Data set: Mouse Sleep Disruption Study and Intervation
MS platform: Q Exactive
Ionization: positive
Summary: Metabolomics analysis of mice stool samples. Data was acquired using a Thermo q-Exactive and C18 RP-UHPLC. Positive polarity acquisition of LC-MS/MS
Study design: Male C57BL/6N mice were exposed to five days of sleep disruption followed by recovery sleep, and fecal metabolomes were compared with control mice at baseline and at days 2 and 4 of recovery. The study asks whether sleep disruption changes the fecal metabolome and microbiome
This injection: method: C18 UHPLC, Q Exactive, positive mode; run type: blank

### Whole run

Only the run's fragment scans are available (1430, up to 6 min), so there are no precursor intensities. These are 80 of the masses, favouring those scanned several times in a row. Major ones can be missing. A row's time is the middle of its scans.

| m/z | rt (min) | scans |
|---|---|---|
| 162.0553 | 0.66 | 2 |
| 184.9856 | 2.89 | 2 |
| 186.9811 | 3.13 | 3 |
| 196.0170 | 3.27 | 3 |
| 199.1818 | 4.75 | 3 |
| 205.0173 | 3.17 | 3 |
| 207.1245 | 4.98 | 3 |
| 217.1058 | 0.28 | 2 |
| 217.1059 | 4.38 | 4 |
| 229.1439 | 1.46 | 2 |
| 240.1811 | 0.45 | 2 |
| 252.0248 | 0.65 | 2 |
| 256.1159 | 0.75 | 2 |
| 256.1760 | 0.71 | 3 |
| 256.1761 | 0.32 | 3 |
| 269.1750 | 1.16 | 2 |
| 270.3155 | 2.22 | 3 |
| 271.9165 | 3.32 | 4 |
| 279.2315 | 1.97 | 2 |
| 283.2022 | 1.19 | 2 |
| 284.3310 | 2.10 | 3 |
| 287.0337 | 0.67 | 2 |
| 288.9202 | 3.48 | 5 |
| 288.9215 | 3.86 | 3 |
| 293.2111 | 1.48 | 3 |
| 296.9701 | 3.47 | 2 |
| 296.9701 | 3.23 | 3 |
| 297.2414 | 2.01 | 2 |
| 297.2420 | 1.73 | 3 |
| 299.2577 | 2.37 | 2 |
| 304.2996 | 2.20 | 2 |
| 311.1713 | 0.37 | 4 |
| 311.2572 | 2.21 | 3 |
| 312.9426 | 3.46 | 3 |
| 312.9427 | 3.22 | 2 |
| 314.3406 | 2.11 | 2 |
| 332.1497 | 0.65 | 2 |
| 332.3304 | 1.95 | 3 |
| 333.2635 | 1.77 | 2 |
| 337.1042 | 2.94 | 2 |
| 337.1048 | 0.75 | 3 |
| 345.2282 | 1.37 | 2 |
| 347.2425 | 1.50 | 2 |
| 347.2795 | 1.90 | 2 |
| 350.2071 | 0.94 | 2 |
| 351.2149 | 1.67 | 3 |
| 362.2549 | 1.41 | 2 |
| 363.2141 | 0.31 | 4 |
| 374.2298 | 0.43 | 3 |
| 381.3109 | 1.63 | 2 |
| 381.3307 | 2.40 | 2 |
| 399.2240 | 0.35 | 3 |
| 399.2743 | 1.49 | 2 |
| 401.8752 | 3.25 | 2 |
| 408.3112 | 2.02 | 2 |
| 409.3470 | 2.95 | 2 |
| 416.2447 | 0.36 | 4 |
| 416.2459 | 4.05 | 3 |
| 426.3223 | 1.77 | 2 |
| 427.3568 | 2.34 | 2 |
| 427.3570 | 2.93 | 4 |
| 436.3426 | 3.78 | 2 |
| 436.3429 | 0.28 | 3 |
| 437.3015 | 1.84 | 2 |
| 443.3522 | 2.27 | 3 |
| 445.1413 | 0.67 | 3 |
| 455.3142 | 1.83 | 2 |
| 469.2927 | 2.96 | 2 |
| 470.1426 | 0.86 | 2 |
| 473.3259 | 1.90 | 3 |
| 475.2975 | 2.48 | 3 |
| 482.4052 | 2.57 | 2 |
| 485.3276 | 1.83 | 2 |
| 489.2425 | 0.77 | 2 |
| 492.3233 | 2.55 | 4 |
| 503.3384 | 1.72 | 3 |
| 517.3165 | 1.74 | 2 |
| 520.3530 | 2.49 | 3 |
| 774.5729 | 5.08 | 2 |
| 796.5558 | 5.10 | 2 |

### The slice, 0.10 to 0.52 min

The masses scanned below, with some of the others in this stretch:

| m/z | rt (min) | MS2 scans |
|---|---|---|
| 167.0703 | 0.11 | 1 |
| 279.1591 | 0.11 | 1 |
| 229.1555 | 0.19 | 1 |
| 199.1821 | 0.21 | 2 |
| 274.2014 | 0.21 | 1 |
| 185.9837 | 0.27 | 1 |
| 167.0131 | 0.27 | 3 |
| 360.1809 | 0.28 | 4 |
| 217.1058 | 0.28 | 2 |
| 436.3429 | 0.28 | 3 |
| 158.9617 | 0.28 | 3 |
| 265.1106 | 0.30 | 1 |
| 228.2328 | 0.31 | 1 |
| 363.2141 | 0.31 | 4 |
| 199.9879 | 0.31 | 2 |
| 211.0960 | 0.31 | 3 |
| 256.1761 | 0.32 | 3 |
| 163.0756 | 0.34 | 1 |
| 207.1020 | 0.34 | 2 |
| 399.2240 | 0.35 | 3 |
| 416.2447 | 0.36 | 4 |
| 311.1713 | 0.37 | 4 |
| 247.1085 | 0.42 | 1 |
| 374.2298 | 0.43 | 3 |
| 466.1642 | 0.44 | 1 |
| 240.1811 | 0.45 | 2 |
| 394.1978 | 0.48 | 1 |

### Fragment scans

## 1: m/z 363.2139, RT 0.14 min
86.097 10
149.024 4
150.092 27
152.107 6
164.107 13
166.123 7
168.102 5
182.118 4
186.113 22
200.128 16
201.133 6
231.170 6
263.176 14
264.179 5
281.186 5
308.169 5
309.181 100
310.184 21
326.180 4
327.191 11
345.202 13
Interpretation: Ion C16H31N2O7+, likely [M+H]+ of C16H30N2O7; structure open. Estimated probability 0.75.
Assigned peaks:
m/z 86.097 C5H12N+
m/z 149.024 C8H5O3+
m/z 150.092 C9H12NO+
m/z 152.107 C9H14NO+
m/z 164.107 C10H14NO+
m/z 166.123 C10H16NO+
m/z 168.102 C9H14NO2+
m/z 182.118 C10H16NO2+
m/z 186.113 C9H16NO3+
m/z 200.128 C10H18NO3+
m/z 231.170 C11H23N2O3+
m/z 263.176 C15H23N2O2+
m/z 281.186 C15H25N2O3+
m/z 308.169 C13H26NO7+ (loss of C3H5N)
m/z 309.181 C16H25N2O4+ (loss of 3 H2O)
m/z 327.191 C16H27N2O5+ (loss of 2 H2O)
m/z 345.202 C16H29N2O6+ (loss of H2O)

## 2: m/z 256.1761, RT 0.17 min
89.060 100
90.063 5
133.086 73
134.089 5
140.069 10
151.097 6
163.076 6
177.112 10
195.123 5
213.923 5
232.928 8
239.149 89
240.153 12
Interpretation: Likely pentaethylene glycol, OCCOCCOCCOCCOCCO (C10H22O6, [M+NH4]+). Estimated probability 0.89. Class: Organooxygen compounds.
Assigned peaks:
m/z 89.060 C4H9O2+ (piece *CCOCCO)
m/z 133.086 C6H13O3+ (piece *CCOCCOCCO)
m/z 151.097 C6H15O4+ (piece *OCCOCCOCCO)
m/z 177.112 C8H17O4+ (piece *CCOCCOCCOCCO)
m/z 195.123 C8H19O5+ (piece *OCCOCCOCCOCCO)
m/z 239.149 C10H23O6+ (loss of NH3)
Candidates for C10H22O6 [M+NH4]+, with the chance of each:
pentaethylene glycol, OCCOCCOCCOCCOCCO 0.89
something else 0.11

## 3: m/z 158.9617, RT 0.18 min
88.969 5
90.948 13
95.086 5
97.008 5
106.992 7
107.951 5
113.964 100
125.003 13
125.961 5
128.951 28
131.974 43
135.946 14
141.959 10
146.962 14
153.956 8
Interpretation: Likely salt cluster ion. Estimated probability 0.80.

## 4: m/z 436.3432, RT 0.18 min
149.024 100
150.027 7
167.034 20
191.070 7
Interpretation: Ion C26H46NO4+, likely [M+NH4]+ of C26H42O4; structure open. Estimated probability 0.82. Class: Benzene and substituted derivatives.
Assigned peaks:
m/z 149.024 C8H5O3+
m/z 167.034 C8H7O4+
m/z 191.070 C11H11O3+
Candidates for C26H42O4 [M+NH4]+, with the chance of each:
Dinonyl phthalate, CCCCCCCCCOC(=O)c1ccccc1C(=O)OCCCCCCCCC 0.10
dinonan-2-yl benzene-1,3-dicarboxylate, CCCCCCCC(C)OC(=O)c1cccc(C(=O)OC(C)CCCCCCC)c1 0.03
Di(2,6-dimethyl-4-heptyl) phthalate, CC(C)CC(CC(C)C)OC(=O)c1ccccc1C(=O)OC(CC(C)C)CC(C)C 0.03
something else 0.84

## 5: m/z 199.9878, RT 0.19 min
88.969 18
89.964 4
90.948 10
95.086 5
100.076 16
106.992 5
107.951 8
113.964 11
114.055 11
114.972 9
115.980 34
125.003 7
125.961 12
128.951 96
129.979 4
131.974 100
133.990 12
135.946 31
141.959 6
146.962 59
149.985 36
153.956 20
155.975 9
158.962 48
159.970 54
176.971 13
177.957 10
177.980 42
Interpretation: Likely inorganic or metal-containing ion. Estimated probability 0.80.

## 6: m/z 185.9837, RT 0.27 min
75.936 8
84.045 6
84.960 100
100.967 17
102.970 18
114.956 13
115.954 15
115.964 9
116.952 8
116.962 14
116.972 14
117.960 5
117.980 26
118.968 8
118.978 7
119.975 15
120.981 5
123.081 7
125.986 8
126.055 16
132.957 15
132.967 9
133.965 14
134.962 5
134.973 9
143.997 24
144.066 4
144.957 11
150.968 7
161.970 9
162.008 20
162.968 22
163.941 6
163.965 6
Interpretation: Likely inorganic or metal-containing ion. Estimated probability 0.80.

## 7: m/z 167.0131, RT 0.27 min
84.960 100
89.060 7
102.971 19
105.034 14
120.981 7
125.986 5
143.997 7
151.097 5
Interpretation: Likely inorganic or metal-containing ion. Estimated probability 0.80.

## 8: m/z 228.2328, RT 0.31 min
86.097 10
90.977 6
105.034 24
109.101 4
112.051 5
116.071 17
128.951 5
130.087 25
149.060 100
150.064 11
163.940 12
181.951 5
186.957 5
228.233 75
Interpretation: Best ion formula, uncertain: C14H30NO+. A better scan would help confirm this. Much of the strong signal is not assigned to this ion.

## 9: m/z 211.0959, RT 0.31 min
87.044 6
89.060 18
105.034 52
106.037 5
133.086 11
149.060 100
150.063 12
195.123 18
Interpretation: Tentatively 2-(2-Hydroxyethoxy)ethyl benzoate, O=C(OCCOCCO)c1ccccc1 (C11H14O4, [M+H]+). A better scan would help confirm this. Estimated probability 0.69.
Assigned peaks:
m/z 87.044 C4H7O2+
m/z 89.060 C4H9O2+
m/z 105.034 C7H5O+
m/z 149.060 C9H9O2+ (loss of C2H6O2)
Candidates for C11H14O4 [M+H]+, with the chance of each:
2-(2-Hydroxyethoxy)ethyl benzoate, O=C(OCCOCCO)c1ccccc1 0.69
something else 0.31

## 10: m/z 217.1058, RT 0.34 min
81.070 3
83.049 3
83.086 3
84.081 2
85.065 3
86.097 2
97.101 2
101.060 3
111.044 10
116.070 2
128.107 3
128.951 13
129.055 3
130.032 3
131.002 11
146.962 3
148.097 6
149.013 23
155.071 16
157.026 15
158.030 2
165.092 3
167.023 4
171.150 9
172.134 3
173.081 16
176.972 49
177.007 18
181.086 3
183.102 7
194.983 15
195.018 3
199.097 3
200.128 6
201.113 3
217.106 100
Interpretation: Best ion formula, uncertain: C9H14N4NaO+. A better scan would help confirm this. Much of the strong signal is not assigned to this ion.

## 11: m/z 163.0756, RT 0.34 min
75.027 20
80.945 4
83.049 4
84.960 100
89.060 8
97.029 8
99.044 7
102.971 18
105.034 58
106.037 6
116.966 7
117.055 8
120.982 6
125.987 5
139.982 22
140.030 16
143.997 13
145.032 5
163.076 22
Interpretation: Best ion formula, uncertain: C10H11O2+. Possibly formed in the source. Much of the strong signal is not assigned to this ion.

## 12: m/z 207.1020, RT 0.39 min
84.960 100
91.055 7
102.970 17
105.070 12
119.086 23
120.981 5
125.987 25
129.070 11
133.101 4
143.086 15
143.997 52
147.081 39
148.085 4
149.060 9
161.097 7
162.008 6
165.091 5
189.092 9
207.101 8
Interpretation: Best ion formula, uncertain: C12H15O3+. Much of the strong signal is not assigned to this ion.

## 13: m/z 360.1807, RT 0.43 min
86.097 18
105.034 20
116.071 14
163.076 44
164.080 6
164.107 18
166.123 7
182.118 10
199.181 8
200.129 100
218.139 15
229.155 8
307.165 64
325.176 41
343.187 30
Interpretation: The ion is C20H26NO5+. Estimated probability 0.94. Class: Benzene and substituted derivatives. A better scan would help confirm this.
Assigned peaks:
m/z 105.034 C7H5O+
m/z 163.076 C10H11O2+
m/z 164.107 C10H14NO+
m/z 166.123 C10H16NO+
m/z 182.118 C10H16NO2+
m/z 200.129 C10H18NO3+
m/z 218.139 C10H20NO4+

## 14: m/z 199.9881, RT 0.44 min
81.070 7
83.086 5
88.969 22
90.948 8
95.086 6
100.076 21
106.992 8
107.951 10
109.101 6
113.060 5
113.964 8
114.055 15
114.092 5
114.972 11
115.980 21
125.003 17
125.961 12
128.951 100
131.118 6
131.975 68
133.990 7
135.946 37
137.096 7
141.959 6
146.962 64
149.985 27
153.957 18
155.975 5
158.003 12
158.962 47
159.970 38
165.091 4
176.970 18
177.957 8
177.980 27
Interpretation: Likely inorganic or metal-containing ion. Estimated probability 0.80.

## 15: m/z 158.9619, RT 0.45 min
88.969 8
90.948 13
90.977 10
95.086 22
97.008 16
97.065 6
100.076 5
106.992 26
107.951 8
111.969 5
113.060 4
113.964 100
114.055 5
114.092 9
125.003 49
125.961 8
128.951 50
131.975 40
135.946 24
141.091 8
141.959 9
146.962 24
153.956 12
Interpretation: Likely salt cluster ion. Estimated probability 0.80.

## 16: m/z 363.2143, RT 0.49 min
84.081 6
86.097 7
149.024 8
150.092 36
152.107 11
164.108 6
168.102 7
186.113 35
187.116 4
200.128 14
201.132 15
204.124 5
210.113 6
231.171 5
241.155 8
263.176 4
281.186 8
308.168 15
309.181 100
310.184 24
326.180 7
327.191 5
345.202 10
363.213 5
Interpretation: Ion C16H31N2O7+, likely [M+H]+ of C16H30N2O7; structure open. Estimated probability 0.73.
Assigned peaks:
m/z 84.081 C5H10N+
m/z 86.097 C5H12N+
m/z 149.024 C8H5O3+
m/z 150.092 C9H12NO+
m/z 152.107 C9H14NO+
m/z 164.108 C10H14NO+
m/z 168.102 C9H14NO2+
m/z 186.113 C9H16NO3+
m/z 200.128 C10H18NO3+
m/z 204.124 C9H18NO4+
m/z 231.171 C11H23N2O3+
m/z 241.155 C12H21N2O3+
m/z 263.176 C15H23N2O2+
m/z 281.186 C15H25N2O3+
m/z 309.181 C16H25N2O4+ (loss of 3 H2O)
m/z 327.191 C16H27N2O5+ (loss of 2 H2O)
m/z 345.202 C16H29N2O6+ (loss of H2O)
m/z 363.213 precursor

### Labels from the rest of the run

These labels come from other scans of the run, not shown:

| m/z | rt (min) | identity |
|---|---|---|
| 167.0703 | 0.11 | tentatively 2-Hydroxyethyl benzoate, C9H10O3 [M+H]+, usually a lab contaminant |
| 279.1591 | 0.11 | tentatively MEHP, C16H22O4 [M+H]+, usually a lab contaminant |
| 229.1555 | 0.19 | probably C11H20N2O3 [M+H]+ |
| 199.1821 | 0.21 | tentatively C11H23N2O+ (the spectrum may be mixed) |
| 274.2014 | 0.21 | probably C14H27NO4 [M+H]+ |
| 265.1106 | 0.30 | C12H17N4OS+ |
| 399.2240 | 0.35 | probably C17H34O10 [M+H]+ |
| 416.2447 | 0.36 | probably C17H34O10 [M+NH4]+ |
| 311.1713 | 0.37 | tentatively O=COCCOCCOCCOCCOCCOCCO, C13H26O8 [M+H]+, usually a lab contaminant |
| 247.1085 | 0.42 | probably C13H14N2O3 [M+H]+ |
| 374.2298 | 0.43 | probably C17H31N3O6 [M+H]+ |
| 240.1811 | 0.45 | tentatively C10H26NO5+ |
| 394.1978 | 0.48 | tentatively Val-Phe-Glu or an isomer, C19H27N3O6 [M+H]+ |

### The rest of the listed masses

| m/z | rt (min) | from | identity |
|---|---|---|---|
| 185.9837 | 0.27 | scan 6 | probably an inorganic or metal-containing ion |
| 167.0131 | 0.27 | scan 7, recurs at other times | probably an inorganic or metal-containing ion (perhaps background, or a peak's tail) |
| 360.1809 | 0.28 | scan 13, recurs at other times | probably C20H26NO5+ (perhaps background, or a peak's tail) |
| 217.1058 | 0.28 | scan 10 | tentatively C9H14N4NaO+ (the spectrum may be mixed) |
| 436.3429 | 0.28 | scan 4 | probably C26H42O4 [M+NH4]+ |
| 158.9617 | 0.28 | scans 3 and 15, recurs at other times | probably a salt cluster ion (perhaps background, or a peak's tail) |
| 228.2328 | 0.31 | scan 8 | tentatively C14H30NO+ (the spectrum may be mixed) |
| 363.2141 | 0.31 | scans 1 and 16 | probably C16H30N2O7 [M+H]+ |
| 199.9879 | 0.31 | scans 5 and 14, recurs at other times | probably an inorganic or metal-containing ion (perhaps background, or a peak's tail) |
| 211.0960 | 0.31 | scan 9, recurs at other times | tentatively 2-(2-Hydroxyethoxy)ethyl benzoate, C11H14O4 [M+H]+, usually a lab contaminant (perhaps background, or a peak's tail) |
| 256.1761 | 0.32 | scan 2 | likely pentaethylene glycol, C10H22O6 [M+NH4]+, usually a lab contaminant |
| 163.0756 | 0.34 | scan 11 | tentatively C10H11O2+ (the spectrum may be mixed) |
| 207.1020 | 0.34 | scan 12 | tentatively C12H15O3+ (the spectrum may be mixed) |
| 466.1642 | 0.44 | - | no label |